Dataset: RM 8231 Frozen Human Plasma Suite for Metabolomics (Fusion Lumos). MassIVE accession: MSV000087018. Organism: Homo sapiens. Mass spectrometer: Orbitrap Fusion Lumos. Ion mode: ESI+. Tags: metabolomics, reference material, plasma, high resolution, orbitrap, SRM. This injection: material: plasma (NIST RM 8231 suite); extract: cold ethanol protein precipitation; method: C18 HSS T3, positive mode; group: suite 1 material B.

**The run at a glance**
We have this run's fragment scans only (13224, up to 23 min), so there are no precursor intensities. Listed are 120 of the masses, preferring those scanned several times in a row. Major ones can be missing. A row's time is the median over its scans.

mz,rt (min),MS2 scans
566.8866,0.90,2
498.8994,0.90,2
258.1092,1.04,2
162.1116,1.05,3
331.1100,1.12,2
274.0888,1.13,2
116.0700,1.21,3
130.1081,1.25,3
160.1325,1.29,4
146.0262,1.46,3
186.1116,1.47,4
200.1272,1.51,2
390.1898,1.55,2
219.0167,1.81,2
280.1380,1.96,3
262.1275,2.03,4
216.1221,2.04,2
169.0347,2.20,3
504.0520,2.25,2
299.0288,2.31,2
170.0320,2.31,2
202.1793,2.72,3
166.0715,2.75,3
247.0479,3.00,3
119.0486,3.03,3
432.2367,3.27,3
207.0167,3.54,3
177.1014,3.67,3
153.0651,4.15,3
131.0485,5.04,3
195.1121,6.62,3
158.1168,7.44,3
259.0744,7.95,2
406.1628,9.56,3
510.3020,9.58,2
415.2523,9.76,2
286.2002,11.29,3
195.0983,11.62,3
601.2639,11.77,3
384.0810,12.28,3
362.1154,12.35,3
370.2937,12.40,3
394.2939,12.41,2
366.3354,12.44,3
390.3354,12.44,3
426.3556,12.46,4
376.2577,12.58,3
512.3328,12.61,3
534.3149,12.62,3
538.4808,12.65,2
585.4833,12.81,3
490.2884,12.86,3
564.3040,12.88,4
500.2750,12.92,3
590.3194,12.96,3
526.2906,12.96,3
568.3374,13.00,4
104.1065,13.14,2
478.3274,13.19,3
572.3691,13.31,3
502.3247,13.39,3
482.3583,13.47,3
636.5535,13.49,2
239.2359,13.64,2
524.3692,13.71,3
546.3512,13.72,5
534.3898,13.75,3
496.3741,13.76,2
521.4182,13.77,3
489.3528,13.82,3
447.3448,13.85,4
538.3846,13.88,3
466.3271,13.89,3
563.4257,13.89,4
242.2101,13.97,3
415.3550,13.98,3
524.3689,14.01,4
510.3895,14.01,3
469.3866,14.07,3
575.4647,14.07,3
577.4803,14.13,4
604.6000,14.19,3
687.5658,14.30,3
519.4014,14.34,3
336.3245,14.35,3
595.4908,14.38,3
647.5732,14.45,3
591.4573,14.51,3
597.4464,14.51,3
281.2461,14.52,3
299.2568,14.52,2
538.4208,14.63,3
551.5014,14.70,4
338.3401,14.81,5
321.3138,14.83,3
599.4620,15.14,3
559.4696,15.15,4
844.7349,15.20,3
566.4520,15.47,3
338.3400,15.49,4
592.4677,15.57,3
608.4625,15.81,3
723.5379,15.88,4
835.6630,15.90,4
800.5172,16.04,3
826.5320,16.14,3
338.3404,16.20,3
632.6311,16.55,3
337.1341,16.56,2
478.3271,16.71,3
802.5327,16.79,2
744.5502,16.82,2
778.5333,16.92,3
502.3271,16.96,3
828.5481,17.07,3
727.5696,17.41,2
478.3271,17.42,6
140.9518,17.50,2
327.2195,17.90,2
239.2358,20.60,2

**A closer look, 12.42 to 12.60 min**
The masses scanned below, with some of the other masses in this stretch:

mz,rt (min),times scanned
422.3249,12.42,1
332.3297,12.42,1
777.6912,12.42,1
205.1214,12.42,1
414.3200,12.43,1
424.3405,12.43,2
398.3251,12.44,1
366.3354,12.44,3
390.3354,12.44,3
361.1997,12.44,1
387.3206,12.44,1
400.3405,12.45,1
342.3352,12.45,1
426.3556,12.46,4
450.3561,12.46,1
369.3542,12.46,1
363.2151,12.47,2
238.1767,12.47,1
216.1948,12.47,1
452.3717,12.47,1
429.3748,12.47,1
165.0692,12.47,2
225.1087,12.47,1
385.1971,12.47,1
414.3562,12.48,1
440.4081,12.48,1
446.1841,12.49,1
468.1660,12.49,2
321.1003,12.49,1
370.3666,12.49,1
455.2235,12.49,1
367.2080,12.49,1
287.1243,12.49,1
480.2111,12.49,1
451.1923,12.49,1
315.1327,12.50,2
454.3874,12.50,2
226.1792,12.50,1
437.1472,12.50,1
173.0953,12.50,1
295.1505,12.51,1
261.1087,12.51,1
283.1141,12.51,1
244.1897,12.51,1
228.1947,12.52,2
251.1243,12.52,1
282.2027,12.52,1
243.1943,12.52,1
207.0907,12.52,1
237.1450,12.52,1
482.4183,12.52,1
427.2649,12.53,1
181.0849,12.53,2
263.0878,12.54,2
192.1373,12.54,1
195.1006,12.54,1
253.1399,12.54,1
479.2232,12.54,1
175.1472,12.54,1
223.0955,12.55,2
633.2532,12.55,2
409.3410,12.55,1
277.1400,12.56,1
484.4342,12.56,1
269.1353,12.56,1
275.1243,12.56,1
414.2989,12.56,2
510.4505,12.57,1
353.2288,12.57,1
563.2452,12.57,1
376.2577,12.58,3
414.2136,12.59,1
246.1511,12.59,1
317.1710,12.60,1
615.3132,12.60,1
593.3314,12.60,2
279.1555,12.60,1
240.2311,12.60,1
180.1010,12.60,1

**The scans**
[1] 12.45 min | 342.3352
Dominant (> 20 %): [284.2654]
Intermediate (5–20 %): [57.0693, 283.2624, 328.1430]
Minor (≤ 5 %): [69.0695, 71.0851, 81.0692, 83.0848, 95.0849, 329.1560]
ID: The ion is C21H44NO2+. Some main peaks are unassigned, so the spectrum may be mixed.

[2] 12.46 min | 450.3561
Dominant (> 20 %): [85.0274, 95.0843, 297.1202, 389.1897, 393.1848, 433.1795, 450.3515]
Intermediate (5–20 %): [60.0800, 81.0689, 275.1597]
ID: The ion is C27H48NO4+.

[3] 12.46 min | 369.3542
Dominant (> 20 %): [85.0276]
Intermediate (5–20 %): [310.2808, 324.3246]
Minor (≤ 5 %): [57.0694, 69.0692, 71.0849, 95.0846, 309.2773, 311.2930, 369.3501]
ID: Ion C23H46NO2+, likely [M]+ of C23H46NO2; structure open. What was isolated is the M+1 isotope of that ion.

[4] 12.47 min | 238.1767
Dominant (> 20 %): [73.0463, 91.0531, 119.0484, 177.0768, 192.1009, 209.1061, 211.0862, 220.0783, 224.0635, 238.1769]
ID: The ion is C12H25NNaO2+. This ion alone may not settle the call.

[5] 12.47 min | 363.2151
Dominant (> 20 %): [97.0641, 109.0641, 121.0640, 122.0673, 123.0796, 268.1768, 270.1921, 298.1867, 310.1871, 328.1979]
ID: [M+H]+ of C21H30O5; a weak lead is Hydrocortisone, CC12CCC(=O)C=C1CCC1C2C(O)CC2(C)C1CCC2(O)C(=O)CO or something close to it. Some main peaks are unassigned, so the spectrum may be mixed.

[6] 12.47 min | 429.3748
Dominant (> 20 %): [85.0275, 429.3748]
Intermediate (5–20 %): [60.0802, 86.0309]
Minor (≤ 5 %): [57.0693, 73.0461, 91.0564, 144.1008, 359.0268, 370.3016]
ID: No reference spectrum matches. Formula: undetermined. Small ions: 85.0275 C4H5O2+, 60.0802 C3H10N+. Commonly read as 85.0275 (the acylcarnitine marker), though other structures fit.

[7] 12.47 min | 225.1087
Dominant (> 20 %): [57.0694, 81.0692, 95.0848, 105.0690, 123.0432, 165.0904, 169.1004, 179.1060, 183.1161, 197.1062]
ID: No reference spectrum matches. Formula: undetermined. Small ions: 95.0848 C7H11+, 81.0692 C6H9+, 57.0694 C4H9+.

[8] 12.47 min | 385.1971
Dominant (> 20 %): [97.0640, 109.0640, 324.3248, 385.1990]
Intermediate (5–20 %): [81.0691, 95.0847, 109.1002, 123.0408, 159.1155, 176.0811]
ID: Appears at about the same time as scan 5, and together they fit one molecule, C21H30O5, as [M+H]+ there and [M+Na]+ here. Going by this scan only: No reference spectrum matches. Formula: undetermined. Small ions: 159.1155 C12H15+, 109.1002 C8H13+, 109.0640 C7H9O+, 97.0640 C6H9O+, 95.0847 C7H11+, 81.0691 C6H9+.

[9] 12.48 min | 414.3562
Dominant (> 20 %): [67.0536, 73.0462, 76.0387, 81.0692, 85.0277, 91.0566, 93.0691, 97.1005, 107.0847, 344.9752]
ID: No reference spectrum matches. Formula: undetermined. Small ions: 107.0847 C8H11+, 97.1005 C7H13+, 93.0691 C7H9+, 85.0277 C4H5O2+, 81.0692 C6H9+, 76.0387 C2H6NO2+, 67.0536 C5H7+.

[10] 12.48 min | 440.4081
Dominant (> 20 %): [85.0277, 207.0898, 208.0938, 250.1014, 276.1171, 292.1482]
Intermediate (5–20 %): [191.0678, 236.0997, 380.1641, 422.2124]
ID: Best ion formula, uncertain: C27H54NO3+. This scan alone may not settle the call. Some main peaks are unassigned, so the spectrum may be mixed.

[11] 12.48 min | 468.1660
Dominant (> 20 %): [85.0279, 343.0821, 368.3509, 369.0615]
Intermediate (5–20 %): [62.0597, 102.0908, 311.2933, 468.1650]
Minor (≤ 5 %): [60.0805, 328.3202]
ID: Best ion formula, uncertain: C21H27N5NaO4S+. This scan alone may not settle the call.

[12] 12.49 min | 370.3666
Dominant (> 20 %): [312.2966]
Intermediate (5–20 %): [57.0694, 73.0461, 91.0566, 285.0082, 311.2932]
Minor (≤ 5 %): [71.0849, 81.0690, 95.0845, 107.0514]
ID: Best ion formula, uncertain: C23H48NO2+. Some main peaks are unassigned, so the spectrum may be mixed.

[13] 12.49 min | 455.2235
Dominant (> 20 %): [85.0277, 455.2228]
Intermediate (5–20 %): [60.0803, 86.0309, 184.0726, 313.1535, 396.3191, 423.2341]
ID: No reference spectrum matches. Formula: undetermined. Small ions: 85.0277 C4H5O2+, 60.0803 C3H10N+. Commonly read as 85.0277 (the acylcarnitine marker), though other structures fit.

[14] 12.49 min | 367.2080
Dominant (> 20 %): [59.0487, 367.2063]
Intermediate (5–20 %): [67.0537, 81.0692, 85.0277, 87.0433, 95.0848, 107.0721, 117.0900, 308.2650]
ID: Best ion formula, uncertain: C18H32NaO6+. This ion alone may not settle the call.
Peak formulas, by exact mass:
- 59.0487 C3H7O+
- 67.0537 C5H7+
- 81.0692 C6H9+
- 85.0277 C4H5O2+
- 87.0433 C4H7O2+
- 95.0848 C7H11+
- 117.0900 C6H13O2+
- 367.2063 C18H32NaO6+ (precursor)

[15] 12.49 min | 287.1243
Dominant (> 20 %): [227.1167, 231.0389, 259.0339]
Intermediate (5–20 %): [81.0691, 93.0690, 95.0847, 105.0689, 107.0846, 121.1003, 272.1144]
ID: Ion C15H20NaO4+, likely [M+Na]+ of C15H20O4; structure open.

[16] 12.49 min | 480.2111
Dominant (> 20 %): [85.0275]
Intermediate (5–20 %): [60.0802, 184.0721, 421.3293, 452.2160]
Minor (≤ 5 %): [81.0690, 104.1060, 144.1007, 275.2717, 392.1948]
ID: Ion C26H30N3O6+, likely [M+H]+ of C26H29N3O6; structure open. This scan alone may not settle the call.
Ranked candidates for C26H29N3O6 [M+H]+:
- C=CC1=C(C)C(=Cc2[nH]c(Cc3[nH]c(C=O)c(C)c3CCC(=O)O)c(CCC(=O)O)c2C)NC1=O (16%)
- C=CC1=C(C)C(=O)NC1=Cc1[nH]c(Cc2[nH]c(C=O)c(C)c2CCC(=O)O)c(CCC(=O)O)c1C (13%)
- other (71%)
Peak formulas, by exact mass:
- 60.0802 C3H10N+
- 85.0275 C4H5O2+
- 144.1007 C7H14NO2+
- 452.2160 C25H30N3O5+ (CO lost)

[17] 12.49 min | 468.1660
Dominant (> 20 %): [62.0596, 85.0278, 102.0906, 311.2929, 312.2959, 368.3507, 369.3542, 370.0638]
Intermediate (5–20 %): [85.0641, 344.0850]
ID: Best ion formula, uncertain: C21H27N5NaO4S+. This scan alone may not settle the call.

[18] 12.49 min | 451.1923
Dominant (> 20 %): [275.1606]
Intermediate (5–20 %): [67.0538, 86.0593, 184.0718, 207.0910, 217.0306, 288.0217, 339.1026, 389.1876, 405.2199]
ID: Best ion formula, uncertain: C21H32NaO9+.
Peak formulas, by exact mass:
- 67.0538 C5H7+
- 217.0306 C6H10NaO7+
- 275.1606 C15H24NaO3+
- 339.1026 C14H20NaO8+

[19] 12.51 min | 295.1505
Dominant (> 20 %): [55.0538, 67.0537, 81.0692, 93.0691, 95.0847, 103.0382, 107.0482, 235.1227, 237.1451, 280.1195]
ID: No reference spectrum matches. Formula: undetermined. Small ions: 103.0382 C4H7O3+, 95.0847 C7H11+, 93.0691 C7H9+, 81.0692 C6H9+, 67.0537 C5H7+, 55.0538 C4H7+.

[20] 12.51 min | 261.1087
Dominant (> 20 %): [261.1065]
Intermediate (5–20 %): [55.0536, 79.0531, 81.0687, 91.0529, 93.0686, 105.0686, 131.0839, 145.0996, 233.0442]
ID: Best ion formula, uncertain: C13H18NaO4+. This scan alone may not settle the call.
Peak formulas, by exact mass:
- 55.0536 C4H7+
- 79.0531 C6H7+
- 81.0687 C6H9+
- 91.0529 C7H7+
- 93.0686 C7H9+
- 105.0686 C8H9+
- 131.0839 C10H11+
- 145.0996 C11H13+
- 261.1065 C13H18NaO4+ (precursor)

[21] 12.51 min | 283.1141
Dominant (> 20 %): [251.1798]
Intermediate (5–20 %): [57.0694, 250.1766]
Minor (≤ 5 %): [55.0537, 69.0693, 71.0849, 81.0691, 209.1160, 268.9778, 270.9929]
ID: Best ion formula, uncertain: C12H20NaO6+. This spectrum alone may not be enough to confirm it. Some main peaks are unassigned, so the spectrum may be mixed.

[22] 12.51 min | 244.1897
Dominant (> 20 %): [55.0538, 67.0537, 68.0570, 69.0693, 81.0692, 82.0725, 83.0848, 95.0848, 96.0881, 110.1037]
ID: Ion C13H26NO3+, likely [M+H]+ of C13H25NO3; structure open.
Peak formulas, by exact mass:
- 55.0538 C4H7+
- 67.0537 C5H7+
- 69.0693 C5H9+
- 81.0692 C6H9+
- 83.0848 C6H11+
- 95.0848 C7H11+

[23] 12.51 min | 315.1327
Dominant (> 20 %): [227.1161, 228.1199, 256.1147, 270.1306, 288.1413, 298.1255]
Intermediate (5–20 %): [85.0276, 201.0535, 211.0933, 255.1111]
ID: The ion is C17H19N2O4+. This scan alone may not settle the call. Some main peaks are unassigned, so the spectrum may be mixed.

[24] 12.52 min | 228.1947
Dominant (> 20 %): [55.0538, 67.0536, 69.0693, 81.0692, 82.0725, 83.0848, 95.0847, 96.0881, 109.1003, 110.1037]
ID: Best ion formula, uncertain: C13H26NO2+.
Peak formulas, by exact mass:
- 55.0538 C4H7+
- 67.0536 C5H7+
- 69.0693 C5H9+
- 81.0692 C6H9+
- 83.0848 C6H11+
- 95.0847 C7H11+
- 109.1003 C8H13+

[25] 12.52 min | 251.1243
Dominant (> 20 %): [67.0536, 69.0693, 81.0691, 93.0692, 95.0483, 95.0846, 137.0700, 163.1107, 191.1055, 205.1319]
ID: Best ion formula, uncertain: C12H20NaO4+. This spectrum alone may not be enough to confirm it.
Peak formulas, by exact mass:
- 67.0536 C5H7+
- 69.0693 C5H9+
- 81.0691 C6H9+
- 93.0692 C7H9+
- 95.0483 C6H7O+
- 95.0846 C7H11+
- 163.1107 C11H15O+
- 191.1055 C12H15O2+

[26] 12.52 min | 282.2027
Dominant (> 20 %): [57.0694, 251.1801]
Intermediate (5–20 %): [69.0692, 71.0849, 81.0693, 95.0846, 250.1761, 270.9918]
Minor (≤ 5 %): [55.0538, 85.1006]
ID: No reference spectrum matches. Formula: undetermined. Small ions: 81.0693 C6H9+, 71.0849 C5H11+, 69.0692 C5H9+, 57.0694 C4H9+.

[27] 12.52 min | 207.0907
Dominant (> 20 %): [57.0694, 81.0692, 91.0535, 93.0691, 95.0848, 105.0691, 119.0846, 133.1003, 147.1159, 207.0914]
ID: Best ion formula, uncertain: C14H11N2+.

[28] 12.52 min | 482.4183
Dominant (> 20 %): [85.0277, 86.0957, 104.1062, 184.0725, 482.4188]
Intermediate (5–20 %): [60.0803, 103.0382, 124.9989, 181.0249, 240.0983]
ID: acylcarnitine; CAR 22:1; C29H55NO4; [M+H]+.
Peak formulas, by exact mass:
- 60.0803 C3H10N+
- 85.0277 C4H5O2+
- 86.0957 C5H12N+
- 103.0382 C4H7O3+
- 104.1062 C5H14NO+
- 482.4188 C29H56NO4+ (precursor)

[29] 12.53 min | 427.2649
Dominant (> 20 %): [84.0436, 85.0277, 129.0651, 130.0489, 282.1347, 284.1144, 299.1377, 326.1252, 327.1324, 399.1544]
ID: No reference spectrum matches. Formula: undetermined. Small ions: 130.0489 C5H8NO3+, 129.0651 C5H9N2O2+, 85.0277 C4H5O2+, 84.0436 C4H6NO+. Commonly read as 84.0436 (glutamate or glutamine fragment), though other structures fit.

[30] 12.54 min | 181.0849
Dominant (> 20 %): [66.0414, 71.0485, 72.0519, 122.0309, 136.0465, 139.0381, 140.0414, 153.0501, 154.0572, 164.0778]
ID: Best ion formula, uncertain: C10H13O3+. This scan alone may not settle the call. Some main peaks are unassigned, so the spectrum may be mixed.

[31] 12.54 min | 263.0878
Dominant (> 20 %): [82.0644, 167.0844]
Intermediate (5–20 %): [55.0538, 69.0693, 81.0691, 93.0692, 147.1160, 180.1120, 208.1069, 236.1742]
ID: The ion is C12H16NaO5+. This scan alone may not settle the call.

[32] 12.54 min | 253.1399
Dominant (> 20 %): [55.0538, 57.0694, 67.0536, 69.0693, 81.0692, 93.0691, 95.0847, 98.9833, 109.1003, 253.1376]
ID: Best ion formula, uncertain: C12H22NaO4+. This spectrum alone may not be enough to confirm it.
Peak formulas, by exact mass:
- 55.0538 C4H7+
- 57.0694 C4H9+
- 67.0536 C5H7+
- 69.0693 C5H9+
- 81.0692 C6H9+
- 93.0691 C7H9+
- 95.0847 C7H11+
- 109.1003 C8H13+
- 253.1376 C12H22NaO4+ (precursor)

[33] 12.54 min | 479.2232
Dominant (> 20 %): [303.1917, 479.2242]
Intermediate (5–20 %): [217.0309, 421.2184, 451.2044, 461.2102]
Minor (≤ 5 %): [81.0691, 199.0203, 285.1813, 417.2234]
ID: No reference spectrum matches. Formula: undetermined. Losses from the precursor: H2O to 461.2102, C6H8O6 to 303.1917. Small ions: 81.0691 C6H9+.

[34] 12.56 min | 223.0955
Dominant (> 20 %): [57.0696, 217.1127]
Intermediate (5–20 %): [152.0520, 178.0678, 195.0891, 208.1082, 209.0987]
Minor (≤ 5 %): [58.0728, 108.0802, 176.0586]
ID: Best ion formula, uncertain: C12H15O4+.
Peak formulas, by exact mass:
- 57.0696 C4H9+

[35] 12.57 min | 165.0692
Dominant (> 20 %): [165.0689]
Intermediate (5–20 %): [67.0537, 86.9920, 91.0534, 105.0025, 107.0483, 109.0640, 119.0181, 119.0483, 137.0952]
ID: Best ion formula, uncertain: C13H9+. This scan alone may not settle the call.

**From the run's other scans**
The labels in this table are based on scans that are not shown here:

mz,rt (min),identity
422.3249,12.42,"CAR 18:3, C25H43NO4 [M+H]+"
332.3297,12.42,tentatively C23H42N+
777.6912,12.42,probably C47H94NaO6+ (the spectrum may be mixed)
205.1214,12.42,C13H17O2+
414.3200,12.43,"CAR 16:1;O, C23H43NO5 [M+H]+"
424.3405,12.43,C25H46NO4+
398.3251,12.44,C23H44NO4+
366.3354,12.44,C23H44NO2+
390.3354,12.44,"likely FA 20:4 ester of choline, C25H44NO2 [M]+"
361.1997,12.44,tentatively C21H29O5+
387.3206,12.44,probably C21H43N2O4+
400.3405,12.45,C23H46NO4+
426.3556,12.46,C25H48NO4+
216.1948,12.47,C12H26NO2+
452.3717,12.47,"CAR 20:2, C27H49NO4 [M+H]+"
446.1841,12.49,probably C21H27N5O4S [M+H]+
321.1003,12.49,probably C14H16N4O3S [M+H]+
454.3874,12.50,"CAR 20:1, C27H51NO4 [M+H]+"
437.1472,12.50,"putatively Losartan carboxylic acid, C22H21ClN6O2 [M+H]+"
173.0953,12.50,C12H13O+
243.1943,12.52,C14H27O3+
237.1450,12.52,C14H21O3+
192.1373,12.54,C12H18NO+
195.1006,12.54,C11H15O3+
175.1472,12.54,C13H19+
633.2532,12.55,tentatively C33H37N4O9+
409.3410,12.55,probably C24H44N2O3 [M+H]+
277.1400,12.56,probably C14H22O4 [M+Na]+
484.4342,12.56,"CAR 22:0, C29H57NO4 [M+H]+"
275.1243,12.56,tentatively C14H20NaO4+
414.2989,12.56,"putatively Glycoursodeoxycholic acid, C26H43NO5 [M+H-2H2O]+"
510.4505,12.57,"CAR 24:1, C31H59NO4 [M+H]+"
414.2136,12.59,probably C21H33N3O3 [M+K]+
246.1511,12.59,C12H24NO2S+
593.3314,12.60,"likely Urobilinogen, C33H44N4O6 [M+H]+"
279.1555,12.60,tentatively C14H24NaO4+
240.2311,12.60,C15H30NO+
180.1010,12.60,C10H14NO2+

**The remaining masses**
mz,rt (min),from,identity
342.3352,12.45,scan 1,probably C21H44NO2+ (the spectrum may be mixed)
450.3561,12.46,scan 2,probably C27H48NO4+
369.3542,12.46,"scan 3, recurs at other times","perhaps an isotope peak of C23H46NO2+ (perhaps background, or a peak's tail)"
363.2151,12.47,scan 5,"tentatively Hydrocortisone or an isomer, C21H30O5 [M+H]+ (the spectrum may be mixed)"
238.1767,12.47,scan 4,probably C12H25NNaO2+
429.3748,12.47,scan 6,unknown
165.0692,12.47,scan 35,tentatively C13H9+
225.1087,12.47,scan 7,unknown
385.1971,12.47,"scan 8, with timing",probably [M+Na]+ of the molecule that gives 363.2151 (tentatively Hydrocortisone or an isomer)
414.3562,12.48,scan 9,unknown
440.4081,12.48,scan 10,tentatively C27H54NO3+ (the spectrum may be mixed)
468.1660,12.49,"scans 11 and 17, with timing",probably [M+Na]+ of the molecule that gives 446.1841 (C21H27N5O4S)
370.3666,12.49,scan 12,tentatively C23H48NO2+ (the spectrum may be mixed)
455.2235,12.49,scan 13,unknown
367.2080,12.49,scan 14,tentatively C18H32NaO6+
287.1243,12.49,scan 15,probably C15H20O4 [M+Na]+
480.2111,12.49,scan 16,probably C26H29N3O6 [M+H]+
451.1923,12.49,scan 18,tentatively C21H32NaO9+
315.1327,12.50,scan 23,probably C17H19N2O4+ (the spectrum may be mixed)
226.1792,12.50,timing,probably [M+H-H2O]+ of the molecule that gives 244.1897 (C13H25NO3)
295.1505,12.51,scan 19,unknown
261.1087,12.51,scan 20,tentatively C13H18NaO4+
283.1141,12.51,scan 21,tentatively C12H20NaO6+ (the spectrum may be mixed)
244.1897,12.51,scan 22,probably C13H25NO3 [M+H]+
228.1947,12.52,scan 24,tentatively C13H26NO2+
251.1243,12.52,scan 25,tentatively C12H20NaO4+
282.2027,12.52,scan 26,unknown
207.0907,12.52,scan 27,tentatively C14H11N2+
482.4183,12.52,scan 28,"CAR 22:1, C29H55NO4 [M+H]+"
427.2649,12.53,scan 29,unknown
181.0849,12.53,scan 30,tentatively C10H13O3+ (the spectrum may be mixed)
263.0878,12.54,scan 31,probably C12H16NaO5+
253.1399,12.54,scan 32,tentatively C12H22NaO4+
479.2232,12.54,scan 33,unknown
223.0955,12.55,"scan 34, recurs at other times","tentatively C12H15O4+ (perhaps background, or a peak's tail)"
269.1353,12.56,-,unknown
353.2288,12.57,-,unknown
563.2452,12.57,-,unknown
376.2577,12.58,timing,probably [M+H]+ of the molecule that gives 414.2136 (C21H33N3O3)
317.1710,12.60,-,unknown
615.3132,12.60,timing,probably [M+Na]+ of the molecule that gives 593.3314 (likely Urobilinogen)

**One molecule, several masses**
- At 12.47 min, 2 masses probably come from one molecule, tentatively Hydrocortisone or an isomer (C21H30O5): 363.2151 [M+H]+ and 385.1971 [M+Na]+.
- At 12.49 min, 2 masses probably come from one molecule, C21H27N5O4S: 446.1841 [M+H]+ and 468.1660 [M+Na]+.
- At 12.51 min, 2 masses probably come from one molecule, C13H25NO3: 244.1897 [M+H]+ and 226.1792 [M+H-H2O]+.
- At 12.59 min, 2 masses probably come from one molecule, C21H33N3O3: 414.2136 [M+K]+ and 376.2577 [M+H]+.
- At 12.60 min, 2 masses probably come from one molecule, likely Urobilinogen (C33H44N4O6): 593.3314 [M+H]+ and 615.3132 [M+Na]+.